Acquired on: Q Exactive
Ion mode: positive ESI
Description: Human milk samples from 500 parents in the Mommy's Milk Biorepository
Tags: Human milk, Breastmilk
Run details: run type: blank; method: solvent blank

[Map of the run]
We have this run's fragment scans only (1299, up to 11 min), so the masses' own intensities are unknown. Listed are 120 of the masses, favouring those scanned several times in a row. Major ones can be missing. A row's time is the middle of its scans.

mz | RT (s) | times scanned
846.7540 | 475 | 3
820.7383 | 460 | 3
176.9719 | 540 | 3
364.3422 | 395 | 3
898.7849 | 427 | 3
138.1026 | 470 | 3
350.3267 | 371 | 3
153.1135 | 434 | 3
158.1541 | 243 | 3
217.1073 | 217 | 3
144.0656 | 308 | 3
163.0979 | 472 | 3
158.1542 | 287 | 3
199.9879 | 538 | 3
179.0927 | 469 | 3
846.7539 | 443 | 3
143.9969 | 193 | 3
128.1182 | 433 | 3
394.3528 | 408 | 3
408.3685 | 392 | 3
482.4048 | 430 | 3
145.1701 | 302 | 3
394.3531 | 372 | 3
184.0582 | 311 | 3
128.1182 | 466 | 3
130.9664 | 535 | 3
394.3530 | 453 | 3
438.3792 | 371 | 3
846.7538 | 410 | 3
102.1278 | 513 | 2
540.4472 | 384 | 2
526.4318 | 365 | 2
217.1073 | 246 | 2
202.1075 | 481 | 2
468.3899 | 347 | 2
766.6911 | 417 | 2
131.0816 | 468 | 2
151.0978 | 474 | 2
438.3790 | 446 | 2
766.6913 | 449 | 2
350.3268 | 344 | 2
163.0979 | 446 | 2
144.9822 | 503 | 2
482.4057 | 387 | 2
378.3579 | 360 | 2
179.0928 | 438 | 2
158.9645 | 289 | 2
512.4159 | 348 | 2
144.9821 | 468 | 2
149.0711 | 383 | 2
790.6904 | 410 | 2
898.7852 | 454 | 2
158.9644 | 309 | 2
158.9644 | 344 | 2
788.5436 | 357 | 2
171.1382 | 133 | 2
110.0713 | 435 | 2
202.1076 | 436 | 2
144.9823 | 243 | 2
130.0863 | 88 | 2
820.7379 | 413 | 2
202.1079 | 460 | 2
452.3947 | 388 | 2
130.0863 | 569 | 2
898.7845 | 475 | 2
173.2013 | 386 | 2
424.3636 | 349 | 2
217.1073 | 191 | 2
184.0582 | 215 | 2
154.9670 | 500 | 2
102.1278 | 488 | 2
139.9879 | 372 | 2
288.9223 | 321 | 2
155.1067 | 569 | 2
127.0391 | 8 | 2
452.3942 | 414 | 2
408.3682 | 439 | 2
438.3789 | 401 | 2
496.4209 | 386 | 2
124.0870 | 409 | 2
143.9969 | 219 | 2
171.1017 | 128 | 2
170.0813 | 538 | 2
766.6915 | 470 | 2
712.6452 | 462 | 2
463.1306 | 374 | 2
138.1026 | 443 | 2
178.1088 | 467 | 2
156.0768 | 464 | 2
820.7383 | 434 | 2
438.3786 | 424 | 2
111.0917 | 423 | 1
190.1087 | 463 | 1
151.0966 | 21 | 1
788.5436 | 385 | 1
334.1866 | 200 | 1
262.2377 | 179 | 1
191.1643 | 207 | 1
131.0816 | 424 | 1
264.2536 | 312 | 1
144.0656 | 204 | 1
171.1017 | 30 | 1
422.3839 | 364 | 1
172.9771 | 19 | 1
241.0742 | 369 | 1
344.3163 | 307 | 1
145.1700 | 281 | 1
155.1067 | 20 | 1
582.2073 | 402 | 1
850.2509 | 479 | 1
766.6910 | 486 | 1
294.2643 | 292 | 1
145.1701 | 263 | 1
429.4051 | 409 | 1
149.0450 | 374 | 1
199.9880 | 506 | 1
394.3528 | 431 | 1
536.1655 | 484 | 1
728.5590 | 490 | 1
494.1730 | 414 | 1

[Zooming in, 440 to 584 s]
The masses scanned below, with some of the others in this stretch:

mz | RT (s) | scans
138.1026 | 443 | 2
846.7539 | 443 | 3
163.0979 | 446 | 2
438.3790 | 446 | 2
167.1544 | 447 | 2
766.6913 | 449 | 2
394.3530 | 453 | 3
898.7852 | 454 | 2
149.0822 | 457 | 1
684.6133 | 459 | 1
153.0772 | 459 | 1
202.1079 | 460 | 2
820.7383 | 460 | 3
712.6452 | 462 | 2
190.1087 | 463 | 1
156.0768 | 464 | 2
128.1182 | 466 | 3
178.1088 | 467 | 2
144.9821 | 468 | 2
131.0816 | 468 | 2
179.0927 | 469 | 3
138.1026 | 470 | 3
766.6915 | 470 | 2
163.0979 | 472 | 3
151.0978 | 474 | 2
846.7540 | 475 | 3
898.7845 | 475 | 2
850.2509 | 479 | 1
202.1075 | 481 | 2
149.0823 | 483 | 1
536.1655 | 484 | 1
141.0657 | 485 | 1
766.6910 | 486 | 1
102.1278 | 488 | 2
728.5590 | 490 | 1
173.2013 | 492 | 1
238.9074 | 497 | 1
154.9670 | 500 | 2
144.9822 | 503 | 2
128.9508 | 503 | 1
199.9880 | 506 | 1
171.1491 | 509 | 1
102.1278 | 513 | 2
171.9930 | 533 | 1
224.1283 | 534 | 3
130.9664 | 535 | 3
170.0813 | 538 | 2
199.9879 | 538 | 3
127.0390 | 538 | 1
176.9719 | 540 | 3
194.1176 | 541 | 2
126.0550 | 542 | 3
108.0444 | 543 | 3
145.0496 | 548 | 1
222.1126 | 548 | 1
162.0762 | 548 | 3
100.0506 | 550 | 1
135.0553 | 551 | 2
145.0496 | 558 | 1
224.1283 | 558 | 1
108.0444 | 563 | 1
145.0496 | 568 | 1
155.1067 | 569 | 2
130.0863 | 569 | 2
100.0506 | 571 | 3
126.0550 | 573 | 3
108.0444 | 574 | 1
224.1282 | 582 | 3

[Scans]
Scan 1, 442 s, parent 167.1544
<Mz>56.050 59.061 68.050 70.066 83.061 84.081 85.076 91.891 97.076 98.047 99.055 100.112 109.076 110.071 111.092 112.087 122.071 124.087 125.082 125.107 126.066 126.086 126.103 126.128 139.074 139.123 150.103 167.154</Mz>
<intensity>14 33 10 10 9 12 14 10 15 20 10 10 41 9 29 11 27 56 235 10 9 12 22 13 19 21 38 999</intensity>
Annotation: Tentative composition C10H19N2+. A better scan would help confirm this.

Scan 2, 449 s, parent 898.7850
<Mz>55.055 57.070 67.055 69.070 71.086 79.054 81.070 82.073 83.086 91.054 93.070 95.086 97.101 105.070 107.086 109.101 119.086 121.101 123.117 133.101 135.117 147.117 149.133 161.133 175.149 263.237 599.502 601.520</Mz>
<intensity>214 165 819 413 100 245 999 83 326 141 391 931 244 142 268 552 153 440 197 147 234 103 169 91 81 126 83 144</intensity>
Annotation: Tentative composition C57H104NO6+.
Peaks: m/z 55.055 C4H7+; m/z 57.070 C4H9+; m/z 67.055 C5H7+; m/z 69.070 C5H9+; m/z 71.086 C5H11+; m/z 79.054 C6H7+; m/z 81.070 C6H9+; m/z 83.086 C6H11+; m/z 91.054 C7H7+; m/z 93.070 C7H9+; m/z 95.086 C7H11+; m/z 97.101 C7H13+; m/z 105.070 C8H9+; m/z 107.086 C8H11+; m/z 109.101 C8H13+; m/z 119.086 C9H11+; m/z 121.101 C9H13+; m/z 123.117 C9H15+; m/z 133.101 C10H13+; m/z 135.117 C10H15+; m/z 147.117 C11H15+; m/z 149.133 C11H17+; m/z 161.133 C12H17+; m/z 175.149 C13H19+; m/z 263.237 C18H31O+; m/z 599.502 C39H67O4+; m/z 601.520 C39H69O4+

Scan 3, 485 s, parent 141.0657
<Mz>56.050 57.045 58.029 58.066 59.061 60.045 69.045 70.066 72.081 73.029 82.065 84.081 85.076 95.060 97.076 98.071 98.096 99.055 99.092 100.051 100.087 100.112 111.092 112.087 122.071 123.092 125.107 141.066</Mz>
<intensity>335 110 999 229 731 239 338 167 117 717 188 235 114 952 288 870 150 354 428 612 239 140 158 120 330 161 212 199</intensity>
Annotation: Likely formula C6H8N2O2 ([M+H]+, ion C6H9N2O2+).
Peaks: m/z 56.050 C3H6N+ (C3H3NO2 lost); m/z 57.045 C2H5N2+ (C4H4O2 lost); m/z 58.029 C2H4NO+ (C4H5NO lost); m/z 58.066 C3H8N+ (C3HNO2 lost); m/z 59.061 C2H7N2+ (C4H2O2 lost); m/z 60.045 C2H6NO+ (C4H3NO lost); m/z 69.045 C3H5N2+ (C3H4O2 lost); m/z 70.066 C4H8N+ (C2HNO2 lost); m/z 73.029 C3H5O2+ (C3H4N2 lost); m/z 82.065 C5H8N+ (CHNO2 lost); m/z 85.076 C4H9N2+ (C2O2 lost); m/z 95.060 C5H7N2+ (CH2O2 lost); m/z 97.076 C5H9N2+ (CO2 lost); m/z 99.055 C4H7N2O+ (C2H2O lost); m/z 141.066 precursor

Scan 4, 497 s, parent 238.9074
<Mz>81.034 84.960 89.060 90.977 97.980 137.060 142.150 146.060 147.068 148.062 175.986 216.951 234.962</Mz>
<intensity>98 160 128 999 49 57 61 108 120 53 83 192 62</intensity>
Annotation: Unknown.

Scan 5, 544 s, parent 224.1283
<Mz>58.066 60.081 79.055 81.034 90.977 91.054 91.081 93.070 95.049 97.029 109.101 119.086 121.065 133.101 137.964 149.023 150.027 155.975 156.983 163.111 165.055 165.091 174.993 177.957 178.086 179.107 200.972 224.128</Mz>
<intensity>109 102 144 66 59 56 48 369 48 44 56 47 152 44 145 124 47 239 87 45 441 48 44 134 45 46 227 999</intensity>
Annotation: Ion formula C12H18NO3+; adduct and structure open.
Peaks: m/z 58.066 C3H8N+ (C9H10O3 lost); m/z 60.081 C3H10N+ (C9H8O3 lost); m/z 79.055 C6H7+ (C6H11NO3 lost); m/z 81.034 C5H5O+ (C7H13NO2 lost); m/z 91.054 C7H7+ (C5H11NO3 lost); m/z 93.070 C7H9+ (C5H9NO3 lost); m/z 95.049 C6H7O+ (C6H11NO2 lost); m/z 97.029 C5H5O2+ (C7H13NO lost); m/z 109.101 C8H13+ (C4H5NO3 lost); m/z 119.086 C9H11+ (C3H7NO3 lost); m/z 121.065 C8H9O+ (C4H9NO2 lost); m/z 133.101 C10H13+ (C2H5NO3 lost); m/z 163.111 C11H15O+ (CH3NO2 lost); m/z 165.055 C9H9O3+ (C3H9N lost); m/z 165.091 C10H13O2+ (C2H5NO lost); m/z 178.086 C10H12NO2+ (C2H6O lost); m/z 179.107 C11H15O2+ (CH3NO lost); m/z 224.128 precursor

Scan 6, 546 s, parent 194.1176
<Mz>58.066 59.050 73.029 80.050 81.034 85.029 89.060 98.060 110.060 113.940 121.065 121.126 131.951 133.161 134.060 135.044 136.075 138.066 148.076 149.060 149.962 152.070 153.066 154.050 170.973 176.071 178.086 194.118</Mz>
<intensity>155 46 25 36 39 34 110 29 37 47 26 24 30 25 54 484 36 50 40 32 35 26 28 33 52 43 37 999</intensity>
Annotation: Ion formula C11H16NO2+; adduct and structure open.
Chance of each structure: 1,3-Benzodioxolylbutanamine, CCC(N)Cc1ccc2c(c1)OCO2 as [M+H]+ 0.07; (3-carboxyphenyl)methyl-trimethylazanium, C[N+](C)(C)Cc1cccc(C(=O)O)c1 as [M]+ 0.07; none of these 0.86
Peaks: m/z 58.066 C3H8N+ (C8H8O2 lost); m/z 59.050 C3H7O+ (C8H9NO lost); m/z 73.029 C3H5O2+ (C8H11N lost); m/z 80.050 C5H6N+ (C6H10O2 lost); m/z 81.034 C5H5O+ (C6H11NO lost); m/z 85.029 C4H5O2+ (C7H11N lost); m/z 98.060 C5H8NO+ (C6H8O lost); m/z 110.060 C6H8NO+ (C5H8O lost); m/z 121.065 C8H9O+ (C3H7NO lost); m/z 134.060 C8H8NO+ (C3H8O lost); m/z 135.044 C8H7O2+ (C3H9N lost); m/z 136.075 C8H10NO+ (C3H6O lost); m/z 148.076 C9H10NO+ (C2H6O lost); m/z 149.060 C9H9O2+ (C2H7N lost); m/z 152.070 C8H10NO2+ (C3H6 lost); m/z 178.086 C10H12NO2+ (CH4 lost); m/z 194.118 precursor

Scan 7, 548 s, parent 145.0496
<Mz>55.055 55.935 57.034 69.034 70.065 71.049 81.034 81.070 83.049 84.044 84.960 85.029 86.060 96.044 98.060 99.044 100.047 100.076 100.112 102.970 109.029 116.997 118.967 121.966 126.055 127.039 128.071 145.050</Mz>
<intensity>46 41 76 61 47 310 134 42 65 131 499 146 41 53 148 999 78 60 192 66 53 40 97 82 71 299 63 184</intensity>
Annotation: Ion formula C6H9O4+; adduct and structure open.
Peaks: m/z 55.055 C4H7+ (C2H2O4 lost); m/z 57.034 C3H5O+ (C3H4O3 lost); m/z 69.034 C4H5O+ (C2H4O3 lost); m/z 71.049 C4H7O+ (C2H2O3 lost); m/z 81.034 C5H5O+ (CH2O2 + H2O lost); m/z 83.049 C5H7O+ (CH2O3 lost); m/z 85.029 C4H5O2+ (C2H4O2 lost); m/z 99.044 C5H7O2+ (CH2O2 lost); m/z 109.029 C6H5O2+ (2 H2O lost); m/z 127.039 C6H7O3+ (H2O lost); m/z 145.050 precursor

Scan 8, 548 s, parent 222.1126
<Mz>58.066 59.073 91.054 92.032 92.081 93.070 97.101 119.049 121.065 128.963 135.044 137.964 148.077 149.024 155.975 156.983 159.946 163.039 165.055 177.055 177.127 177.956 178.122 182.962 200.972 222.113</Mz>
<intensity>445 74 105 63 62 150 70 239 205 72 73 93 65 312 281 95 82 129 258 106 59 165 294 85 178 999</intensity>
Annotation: Ion formula C12H16NO3+; adduct and structure open.
Chance of each structure for C12H16NO3 [M]+: C[N+](C)(C)CC(=O)c1ccc(C(=O)O)cc1 (in silico) 0.10; [2-(1,3-benzodioxol-5-yl)-2-oxoethyl]-trimethylazanium, C[N+](C)(C)CC(=O)c1ccc2c(c1)OCO2 0.03; none of these 0.87
Peaks: m/z 58.066 C3H8N+ (C9H8O3 lost); m/z 91.054 C7H7+ (C5H9NO3 lost); m/z 93.070 C7H9+ (C5H7NO3 lost); m/z 97.101 C7H13+ (C5H3NO3 lost); m/z 119.049 C8H7O+ (C4H9NO2 lost); m/z 121.065 C8H9O+ (C4H7NO2 lost); m/z 135.044 C8H7O2+ (C4H9NO lost); m/z 148.077 C9H10NO+ (C3H6O2 lost); m/z 149.024 C8H5O3+ (C4H11N lost); m/z 163.039 C9H7O3+ (C3H9N lost); m/z 165.055 C9H9O3+ (C3H7N lost); m/z 177.055 C10H9O3+ (C2H7N lost); m/z 178.122 C11H16NO+ (CO2 lost); m/z 222.113 precursor

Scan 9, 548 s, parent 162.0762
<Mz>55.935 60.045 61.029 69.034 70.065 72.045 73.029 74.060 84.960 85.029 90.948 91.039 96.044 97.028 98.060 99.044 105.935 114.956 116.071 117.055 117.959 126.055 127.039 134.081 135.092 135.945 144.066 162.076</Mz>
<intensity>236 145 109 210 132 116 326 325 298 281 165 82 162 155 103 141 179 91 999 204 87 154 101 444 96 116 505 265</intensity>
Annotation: Likely formula C6H11NO4 ([M+H]+, ion C6H12NO4+).
Peaks: m/z 60.045 C2H6NO+ (C4H6O3 lost); m/z 61.029 C2H5O2+ (C4H7NO2 lost); m/z 69.034 C4H5O+ (C2H7NO3 lost); m/z 70.065 C4H8N+ (C2H4O4 lost); m/z 72.045 C3H6NO+ (C3H6O3 lost); m/z 73.029 C3H5O2+ (C3H7NO2 lost); m/z 74.060 C3H8NO+ (C3H4O3 lost); m/z 85.029 C4H5O2+ (C2H7NO2 lost); m/z 91.039 C3H7O3+ (C3H5NO lost); m/z 96.044 C5H6NO+; m/z 97.028 C5H5O2+; m/z 98.060 C5H8NO+ (CH2O2 + H2O lost); m/z 99.044 C5H7O2+ (CH5NO2 lost); m/z 116.071 C5H10NO2+ (CH2O2 lost); m/z 117.055 C5H9O3+ (CH3NO lost); m/z 126.055 C6H8NO2+ (2 H2O lost); m/z 127.039 C6H7O3+ (H2O + NH3 lost); m/z 134.081 C5H12NO3+ (CO lost); m/z 144.066 C6H10NO3+ (H2O lost); m/z 162.076 precursor

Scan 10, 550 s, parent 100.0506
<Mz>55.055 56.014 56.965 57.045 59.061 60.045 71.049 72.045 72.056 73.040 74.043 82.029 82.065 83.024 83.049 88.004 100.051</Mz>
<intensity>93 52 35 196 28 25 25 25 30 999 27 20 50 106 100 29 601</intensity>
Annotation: Likely formula C3H5N3O ([M+H]+, ion C3H6N3O+).
Chance of each structure for C3H5N3O [M+H]+: cyanomethylurea, N#CCNC(N)=O 0.13; 5-amino-1H-imidazol-4-ol, Nc1[nH]cnc1O 0.07; N=C1OC(=N)C1N (in silico) 0.06; 4-amino-1,3-dihydroimidazol-2-one, Nc1c[nH]c(=O)[nH]1 0.05; 2,5-dihydro-1H-1,3,5-triazin-6-one, O=C1NC=NCN1 0.05; none of these 0.64
Peaks: m/z 56.014 C2H2NO+ (CH4N2 lost); m/z 57.045 C2H5N2+ (HNCO lost); m/z 73.040 C2H5N2O+ (HCN lost); m/z 83.024 C3H3N2O+ (NH3 lost); m/z 100.051 precursor

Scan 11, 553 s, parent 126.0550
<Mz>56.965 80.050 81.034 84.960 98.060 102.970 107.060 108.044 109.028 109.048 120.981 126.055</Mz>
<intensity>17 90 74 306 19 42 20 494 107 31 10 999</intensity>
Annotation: Likely formula C6H7NO2 ([M+H]+, ion C6H8NO2+). Likely class: Phenols.
Chance of each structure for C6H7NO2 [M+H]+: 4-aminobenzene-1,3-diol, Nc1ccc(O)cc1O 0.07; 4-Aminocatechol, Nc1ccc(O)c(O)c1 0.07; 3-aminobenzene-1,2-diol, Nc1cccc(O)c1O 0.07; 2-aminobenzene-1,3-diol, Nc1c(O)cccc1O 0.05; aminohydroquinone, Nc1cc(O)ccc1O 0.04; none of these 0.70
Peaks: m/z 80.050 C5H6N+ (CH2O2 lost); m/z 81.034 C5H5O+ (CH3NO lost); m/z 108.044 C6H6NO+ (H2O lost); m/z 109.028 C6H5O2+ (NH3 lost); m/z 126.055 precursor

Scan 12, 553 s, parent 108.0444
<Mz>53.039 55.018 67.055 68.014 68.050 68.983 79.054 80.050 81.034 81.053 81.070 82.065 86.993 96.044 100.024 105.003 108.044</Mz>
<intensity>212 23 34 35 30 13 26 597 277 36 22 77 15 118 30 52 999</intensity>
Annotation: Ion formula C6H6NO+; adduct and structure open.
Chance of each structure: 3-amino-4-hydroxycyclohexa-2,5-dien-1-one, NC1=CC(=O)C=CC1O as [M+H-H2O]+ 0.12; Pyridine-3-carbaldehyde, O=Cc1cccnc1 as [M+H]+ 0.05; none of these 0.83
Peaks: m/z 53.039 C4H5+ (C2HNO lost); m/z 68.014 C3H2NO+ (C3H4 lost); m/z 80.050 C5H6N+ (CO lost); m/z 81.034 C5H5O+ (HCN lost); m/z 108.044 precursor

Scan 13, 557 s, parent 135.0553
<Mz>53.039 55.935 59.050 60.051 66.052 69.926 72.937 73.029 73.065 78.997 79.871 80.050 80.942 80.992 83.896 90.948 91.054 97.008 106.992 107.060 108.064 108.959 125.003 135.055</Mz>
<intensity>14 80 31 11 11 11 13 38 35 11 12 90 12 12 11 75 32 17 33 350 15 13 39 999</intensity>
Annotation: Ion formula C7H7N2O+; adduct and structure open.
Peaks: m/z 80.050 C5H6N+ (C2HNO lost); m/z 107.060 C6H7N2+ (CO lost); m/z 135.055 precursor

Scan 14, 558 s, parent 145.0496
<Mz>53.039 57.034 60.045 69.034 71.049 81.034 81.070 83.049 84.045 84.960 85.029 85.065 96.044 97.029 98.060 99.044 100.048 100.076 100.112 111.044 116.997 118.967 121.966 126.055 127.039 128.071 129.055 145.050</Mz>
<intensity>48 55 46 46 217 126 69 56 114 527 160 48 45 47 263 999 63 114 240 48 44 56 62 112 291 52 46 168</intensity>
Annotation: Ion formula C6H9O4+; adduct and structure open.
Peaks: m/z 53.039 C4H5+ (C2H4O4 lost); m/z 57.034 C3H5O+ (C3H4O3 lost); m/z 69.034 C4H5O+ (C2H4O3 lost); m/z 71.049 C4H7O+ (C2H2O3 lost); m/z 81.034 C5H5O+ (CH2O2 + H2O lost); m/z 83.049 C5H7O+ (CH2O3 lost); m/z 85.029 C4H5O2+ (C2H4O2 lost); m/z 97.029 C5H5O2+ (CH4O2 lost); m/z 99.044 C5H7O2+ (CH2O2 lost); m/z 127.039 C6H7O3+ (H2O lost); m/z 145.050 precursor

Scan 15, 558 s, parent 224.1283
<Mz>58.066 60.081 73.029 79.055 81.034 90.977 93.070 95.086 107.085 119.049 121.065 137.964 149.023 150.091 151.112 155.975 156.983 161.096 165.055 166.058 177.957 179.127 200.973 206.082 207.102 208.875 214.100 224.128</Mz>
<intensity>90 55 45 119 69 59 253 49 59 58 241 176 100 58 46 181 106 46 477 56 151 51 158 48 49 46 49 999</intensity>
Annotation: Ion formula C12H18NO3+; adduct and structure open.
Peaks: m/z 58.066 C3H8N+ (C9H10O3 lost); m/z 60.081 C3H10N+ (C9H8O3 lost); m/z 73.029 C3H5O2+ (C9H13NO lost); m/z 79.055 C6H7+ (C6H11NO3 lost); m/z 81.034 C5H5O+ (C7H13NO2 lost); m/z 93.070 C7H9+ (C5H9NO3 lost); m/z 95.086 C7H11+ (C5H7NO3 lost); m/z 107.085 C8H11+ (C4H7NO3 lost); m/z 119.049 C8H7O+ (C4H11NO2 lost); m/z 121.065 C8H9O+ (C4H9NO2 lost); m/z 150.091 C9H12NO+ (C3H6O2 lost); m/z 151.112 C10H15O+ (C2H3NO2 lost); m/z 161.096 C11H13O+ (CH5NO2 lost); m/z 165.055 C9H9O3+ (C3H9N lost); m/z 207.102 C12H15O3+ (NH3 lost); m/z 224.128 precursor

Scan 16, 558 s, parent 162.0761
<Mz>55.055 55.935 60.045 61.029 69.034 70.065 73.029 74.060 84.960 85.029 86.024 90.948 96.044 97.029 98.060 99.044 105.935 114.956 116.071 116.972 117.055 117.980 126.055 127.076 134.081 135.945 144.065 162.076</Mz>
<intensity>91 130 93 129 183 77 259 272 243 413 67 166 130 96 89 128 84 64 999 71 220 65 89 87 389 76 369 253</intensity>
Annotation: Ion formula C6H12NO4+; adduct and structure open.
Peaks: m/z 55.055 C4H7+ (C2H5NO4 lost); m/z 60.045 C2H6NO+ (C4H6O3 lost); m/z 61.029 C2H5O2+ (C4H7NO2 lost); m/z 69.034 C4H5O+ (C2H7NO3 lost); m/z 70.065 C4H8N+ (C2H4O4 lost); m/z 73.029 C3H5O2+ (C3H7NO2 lost); m/z 74.060 C3H8NO+ (C3H4O3 lost); m/z 85.029 C4H5O2+ (C2H7NO2 lost); m/z 86.024 C3H4NO2+ (C3H8O2 lost); m/z 96.044 C5H6NO+; m/z 97.029 C5H5O2+; m/z 98.060 C5H8NO+ (CH2O2 + H2O lost); m/z 99.044 C5H7O2+ (CH5NO2 lost); m/z 116.071 C5H10NO2+ (CH2O2 lost); m/z 117.055 C5H9O3+ (CH3NO lost); m/z 126.055 C6H8NO2+ (2 H2O lost); m/z 134.081 C5H12NO3+ (CO lost); m/z 144.065 C6H10NO3+ (H2O lost); m/z 162.076 precursor

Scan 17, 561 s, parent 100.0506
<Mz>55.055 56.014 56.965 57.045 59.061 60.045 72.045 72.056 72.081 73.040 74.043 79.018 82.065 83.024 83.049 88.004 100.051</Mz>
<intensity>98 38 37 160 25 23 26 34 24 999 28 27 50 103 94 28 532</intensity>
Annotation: Likely formula C3H5N3O ([M+H]+, ion C3H6N3O+).
Chance of each structure for C3H5N3O [M+H]+: cyanomethylurea, N#CCNC(N)=O 0.13; 5-amino-1H-imidazol-4-ol, Nc1[nH]cnc1O 0.07; N=C1OC(=N)C1N (in silico) 0.06; 4-amino-1,3-dihydroimidazol-2-one, Nc1c[nH]c(=O)[nH]1 0.05; 2,5-dihydro-1H-1,3,5-triazin-6-one, O=C1NC=NCN1 0.05; none of these 0.64
Peaks: m/z 57.045 C2H5N2+ (HNCO lost); m/z 73.040 C2H5N2O+ (HCN lost); m/z 83.024 C3H3N2O+ (NH3 lost); m/z 100.051 precursor

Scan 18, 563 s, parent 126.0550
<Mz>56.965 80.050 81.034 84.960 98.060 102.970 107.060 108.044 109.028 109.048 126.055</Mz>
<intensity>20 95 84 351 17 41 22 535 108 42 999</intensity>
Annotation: Likely formula C6H7NO2 ([M+H]+, ion C6H8NO2+). Likely class: Phenols.
Chance of each structure for C6H7NO2 [M+H]+: 4-aminobenzene-1,3-diol, Nc1ccc(O)cc1O 0.07; 4-Aminocatechol, Nc1ccc(O)c(O)c1 0.07; 3-aminobenzene-1,2-diol, Nc1cccc(O)c1O 0.07; 2-aminobenzene-1,3-diol, Nc1c(O)cccc1O 0.05; aminohydroquinone, Nc1cc(O)ccc1O 0.04; none of these 0.70
Peaks: m/z 80.050 C5H6N+ (CH2O2 lost); m/z 81.034 C5H5O+ (CH3NO lost); m/z 108.044 C6H6NO+ (H2O lost); m/z 109.028 C6H5O2+ (NH3 lost); m/z 126.055 precursor

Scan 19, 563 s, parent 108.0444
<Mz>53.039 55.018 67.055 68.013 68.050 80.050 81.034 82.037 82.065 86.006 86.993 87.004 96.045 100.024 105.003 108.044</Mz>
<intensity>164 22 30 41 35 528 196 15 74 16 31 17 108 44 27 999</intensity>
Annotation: Ion formula C6H6NO+; adduct and structure open.
Chance of each structure: 3-amino-4-hydroxycyclohexa-2,5-dien-1-one, NC1=CC(=O)C=CC1O as [M+H-H2O]+ 0.12; Pyridine-3-carbaldehyde, O=Cc1cccnc1 as [M+H]+ 0.05; none of these 0.83
Peaks: m/z 53.039 C4H5+ (C2HNO lost); m/z 55.018 C3H3O+ (C3H3N lost); m/z 68.013 C3H2NO+ (C3H4 lost); m/z 80.050 C5H6N+ (CO lost); m/z 81.034 C5H5O+ (HCN lost); m/z 108.044 precursor

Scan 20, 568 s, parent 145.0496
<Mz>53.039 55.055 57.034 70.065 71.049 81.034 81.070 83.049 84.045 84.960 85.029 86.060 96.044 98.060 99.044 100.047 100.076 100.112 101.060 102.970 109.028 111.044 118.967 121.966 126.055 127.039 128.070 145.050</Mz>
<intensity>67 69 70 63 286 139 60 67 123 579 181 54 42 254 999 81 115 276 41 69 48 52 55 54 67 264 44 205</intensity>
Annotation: Ion formula C6H9O4+; adduct and structure open.
Peaks: m/z 53.039 C4H5+ (C2H4O4 lost); m/z 55.055 C4H7+ (C2H2O4 lost); m/z 57.034 C3H5O+ (C3H4O3 lost); m/z 71.049 C4H7O+ (C2H2O3 lost); m/z 81.034 C5H5O+ (CH2O2 + H2O lost); m/z 83.049 C5H7O+ (CH2O3 lost); m/z 85.029 C4H5O2+ (C2H4O2 lost); m/z 99.044 C5H7O2+ (CH2O2 lost); m/z 101.060 C5H9O2+ (CO2 lost); m/z 109.028 C6H5O2+ (2 H2O lost); m/z 127.039 C6H7O3+ (H2O lost); m/z 145.050 precursor

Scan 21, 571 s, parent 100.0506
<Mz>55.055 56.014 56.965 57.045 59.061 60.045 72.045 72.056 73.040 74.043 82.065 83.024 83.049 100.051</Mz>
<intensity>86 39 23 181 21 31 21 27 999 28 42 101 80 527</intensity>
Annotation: Likely formula C3H5N3O ([M+H]+, ion C3H6N3O+).
Chance of each structure for C3H5N3O [M+H]+: cyanomethylurea, N#CCNC(N)=O 0.13; 5-amino-1H-imidazol-4-ol, Nc1[nH]cnc1O 0.07; N=C1OC(=N)C1N (in silico) 0.06; 4-amino-1,3-dihydroimidazol-2-one, Nc1c[nH]c(=O)[nH]1 0.05; 2,5-dihydro-1H-1,3,5-triazin-6-one, O=C1NC=NCN1 0.05; none of these 0.64
Peaks: m/z 57.045 C2H5N2+ (HNCO lost); m/z 73.040 C2H5N2O+ (HCN lost); m/z 83.024 C3H3N2O+ (NH3 lost); m/z 100.051 precursor

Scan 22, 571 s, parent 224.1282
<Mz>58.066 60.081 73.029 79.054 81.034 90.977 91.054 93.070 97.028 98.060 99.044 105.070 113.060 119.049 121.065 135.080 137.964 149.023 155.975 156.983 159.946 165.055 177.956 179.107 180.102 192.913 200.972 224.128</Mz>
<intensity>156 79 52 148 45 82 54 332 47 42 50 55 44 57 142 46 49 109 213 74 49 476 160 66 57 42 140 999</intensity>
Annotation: Ion formula C12H18NO3+; adduct and structure open.
Peaks: m/z 58.066 C3H8N+ (C9H10O3 lost); m/z 60.081 C3H10N+ (C9H8O3 lost); m/z 73.029 C3H5O2+ (C9H13NO lost); m/z 79.054 C6H7+ (C6H11NO3 lost); m/z 81.034 C5H5O+ (C7H13NO2 lost); m/z 91.054 C7H7+ (C5H11NO3 lost); m/z 93.070 C7H9+ (C5H9NO3 lost); m/z 97.028 C5H5O2+ (C7H13NO lost); m/z 98.060 C5H8NO+ (C7H10O2 lost); m/z 99.044 C5H7O2+ (C7H11NO lost); m/z 105.070 C8H9+ (C4H9NO3 lost); m/z 113.060 C6H9O2+ (C6H9NO lost); m/z 119.049 C8H7O+ (C4H11NO2 lost); m/z 121.065 C8H9O+ (C4H9NO2 lost); m/z 135.080 C9H11O+ (C3H7NO2 lost); m/z 165.055 C9H9O3+ (C3H9N lost); m/z 179.107 C11H15O2+ (CH3NO lost); m/z 180.102 C10H14NO2+ (C2H4O lost); m/z 224.128 precursor

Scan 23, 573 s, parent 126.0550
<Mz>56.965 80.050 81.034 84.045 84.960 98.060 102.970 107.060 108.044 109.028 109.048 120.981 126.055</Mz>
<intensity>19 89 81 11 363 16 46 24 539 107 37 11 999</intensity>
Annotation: Likely formula C6H7NO2 ([M+H]+, ion C6H8NO2+). Likely class: Phenols.
Chance of each structure for C6H7NO2 [M+H]+: 4-aminobenzene-1,3-diol, Nc1ccc(O)cc1O 0.07; 4-Aminocatechol, Nc1ccc(O)c(O)c1 0.07; 3-aminobenzene-1,2-diol, Nc1cccc(O)c1O 0.07; 2-aminobenzene-1,3-diol, Nc1c(O)cccc1O 0.05; aminohydroquinone, Nc1cc(O)ccc1O 0.04; none of these 0.70
Peaks: m/z 80.050 C5H6N+ (CH2O2 lost); m/z 81.034 C5H5O+ (CH3NO lost); m/z 108.044 C6H6NO+ (H2O lost); m/z 109.028 C6H5O2+ (NH3 lost); m/z 126.055 precursor

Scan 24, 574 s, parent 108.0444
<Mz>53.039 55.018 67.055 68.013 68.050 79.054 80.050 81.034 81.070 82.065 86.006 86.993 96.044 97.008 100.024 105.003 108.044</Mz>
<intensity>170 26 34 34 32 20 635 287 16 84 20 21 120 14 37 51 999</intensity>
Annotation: Ion formula C6H6NO+; adduct and structure open.
Chance of each structure: 3-amino-4-hydroxycyclohexa-2,5-dien-1-one, NC1=CC(=O)C=CC1O as [M+H-H2O]+ 0.12; Pyridine-3-carbaldehyde, O=Cc1cccnc1 as [M+H]+ 0.05; none of these 0.83
Peaks: m/z 53.039 C4H5+ (C2HNO lost); m/z 55.018 C3H3O+ (C3H3N lost); m/z 68.013 C3H2NO+ (C3H4 lost); m/z 80.050 C5H6N+ (CO lost); m/z 81.034 C5H5O+ (HCN lost); m/z 108.044 precursor

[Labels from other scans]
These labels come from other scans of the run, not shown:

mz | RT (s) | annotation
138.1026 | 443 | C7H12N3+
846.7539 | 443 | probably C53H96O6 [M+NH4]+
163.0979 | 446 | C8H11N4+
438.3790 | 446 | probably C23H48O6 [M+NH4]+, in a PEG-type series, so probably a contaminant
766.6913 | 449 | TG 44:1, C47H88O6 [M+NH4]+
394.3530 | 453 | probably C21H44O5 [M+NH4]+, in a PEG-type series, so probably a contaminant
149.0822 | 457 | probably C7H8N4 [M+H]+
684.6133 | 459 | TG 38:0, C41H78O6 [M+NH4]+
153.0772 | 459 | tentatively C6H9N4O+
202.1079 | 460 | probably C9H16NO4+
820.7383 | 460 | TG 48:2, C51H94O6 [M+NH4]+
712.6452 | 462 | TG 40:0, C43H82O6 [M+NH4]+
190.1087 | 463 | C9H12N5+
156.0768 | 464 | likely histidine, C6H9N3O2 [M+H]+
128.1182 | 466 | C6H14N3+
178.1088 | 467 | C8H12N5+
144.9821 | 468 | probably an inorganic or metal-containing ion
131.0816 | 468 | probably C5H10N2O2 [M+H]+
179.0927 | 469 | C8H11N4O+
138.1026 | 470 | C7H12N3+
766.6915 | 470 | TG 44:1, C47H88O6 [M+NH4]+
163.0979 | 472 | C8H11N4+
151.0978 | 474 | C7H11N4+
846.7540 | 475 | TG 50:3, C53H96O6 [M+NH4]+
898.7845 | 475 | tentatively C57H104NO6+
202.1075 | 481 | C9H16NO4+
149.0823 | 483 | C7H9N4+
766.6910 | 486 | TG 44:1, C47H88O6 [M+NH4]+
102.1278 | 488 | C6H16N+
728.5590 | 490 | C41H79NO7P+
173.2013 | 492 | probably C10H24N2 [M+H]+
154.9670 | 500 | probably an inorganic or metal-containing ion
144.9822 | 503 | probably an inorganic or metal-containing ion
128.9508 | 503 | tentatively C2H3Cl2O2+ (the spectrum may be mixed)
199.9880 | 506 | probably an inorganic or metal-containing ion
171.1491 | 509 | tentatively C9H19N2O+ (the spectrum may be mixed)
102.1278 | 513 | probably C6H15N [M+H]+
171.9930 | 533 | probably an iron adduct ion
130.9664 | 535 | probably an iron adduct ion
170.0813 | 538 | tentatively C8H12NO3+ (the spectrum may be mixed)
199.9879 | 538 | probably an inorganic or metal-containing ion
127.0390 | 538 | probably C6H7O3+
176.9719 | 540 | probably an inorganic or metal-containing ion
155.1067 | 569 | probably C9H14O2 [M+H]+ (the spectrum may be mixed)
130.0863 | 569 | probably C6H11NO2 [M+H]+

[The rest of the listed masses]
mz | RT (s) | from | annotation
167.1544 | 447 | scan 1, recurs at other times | tentatively C10H19N2+ (perhaps background, or a peak's tail)
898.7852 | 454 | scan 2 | tentatively C57H104NO6+
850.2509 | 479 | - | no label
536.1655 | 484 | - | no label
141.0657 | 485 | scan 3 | probably C6H8N2O2 [M+H]+
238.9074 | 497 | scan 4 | no label
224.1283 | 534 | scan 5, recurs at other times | C12H18NO3+ (perhaps background, or a peak's tail)
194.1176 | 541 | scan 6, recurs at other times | C11H16NO2+ (perhaps background, or a peak's tail)
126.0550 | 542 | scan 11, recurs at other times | probably C6H7NO2 [M+H]+ (perhaps background, or a peak's tail)
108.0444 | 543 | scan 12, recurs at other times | C6H6NO+ (perhaps background, or a peak's tail)
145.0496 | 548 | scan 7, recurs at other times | C6H9O4+ (perhaps background, or a peak's tail)
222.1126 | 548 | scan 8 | C12H16NO3+
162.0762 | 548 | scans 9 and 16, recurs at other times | probably C6H11NO4 [M+H]+ (perhaps background, or a peak's tail)
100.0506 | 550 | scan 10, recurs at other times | probably C3H5N3O [M+H]+ (perhaps background, or a peak's tail)
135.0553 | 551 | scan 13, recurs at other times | C7H7N2O+ (perhaps background, or a peak's tail)
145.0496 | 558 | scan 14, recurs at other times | C6H9O4+ (perhaps background, or a peak's tail)
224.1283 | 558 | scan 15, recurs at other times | C12H18NO3+ (perhaps background, or a peak's tail)
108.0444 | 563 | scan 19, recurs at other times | C6H6NO+ (perhaps background, or a peak's tail)
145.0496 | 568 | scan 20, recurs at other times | C6H9O4+ (perhaps background, or a peak's tail)
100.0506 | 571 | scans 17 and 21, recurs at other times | probably C3H5N3O [M+H]+ (perhaps background, or a peak's tail)
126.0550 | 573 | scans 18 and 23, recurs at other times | probably C6H7NO2 [M+H]+ (perhaps background, or a peak's tail)
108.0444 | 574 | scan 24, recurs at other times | C6H6NO+ (perhaps background, or a peak's tail)
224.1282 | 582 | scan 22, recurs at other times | C12H18NO3+ (perhaps background, or a peak's tail)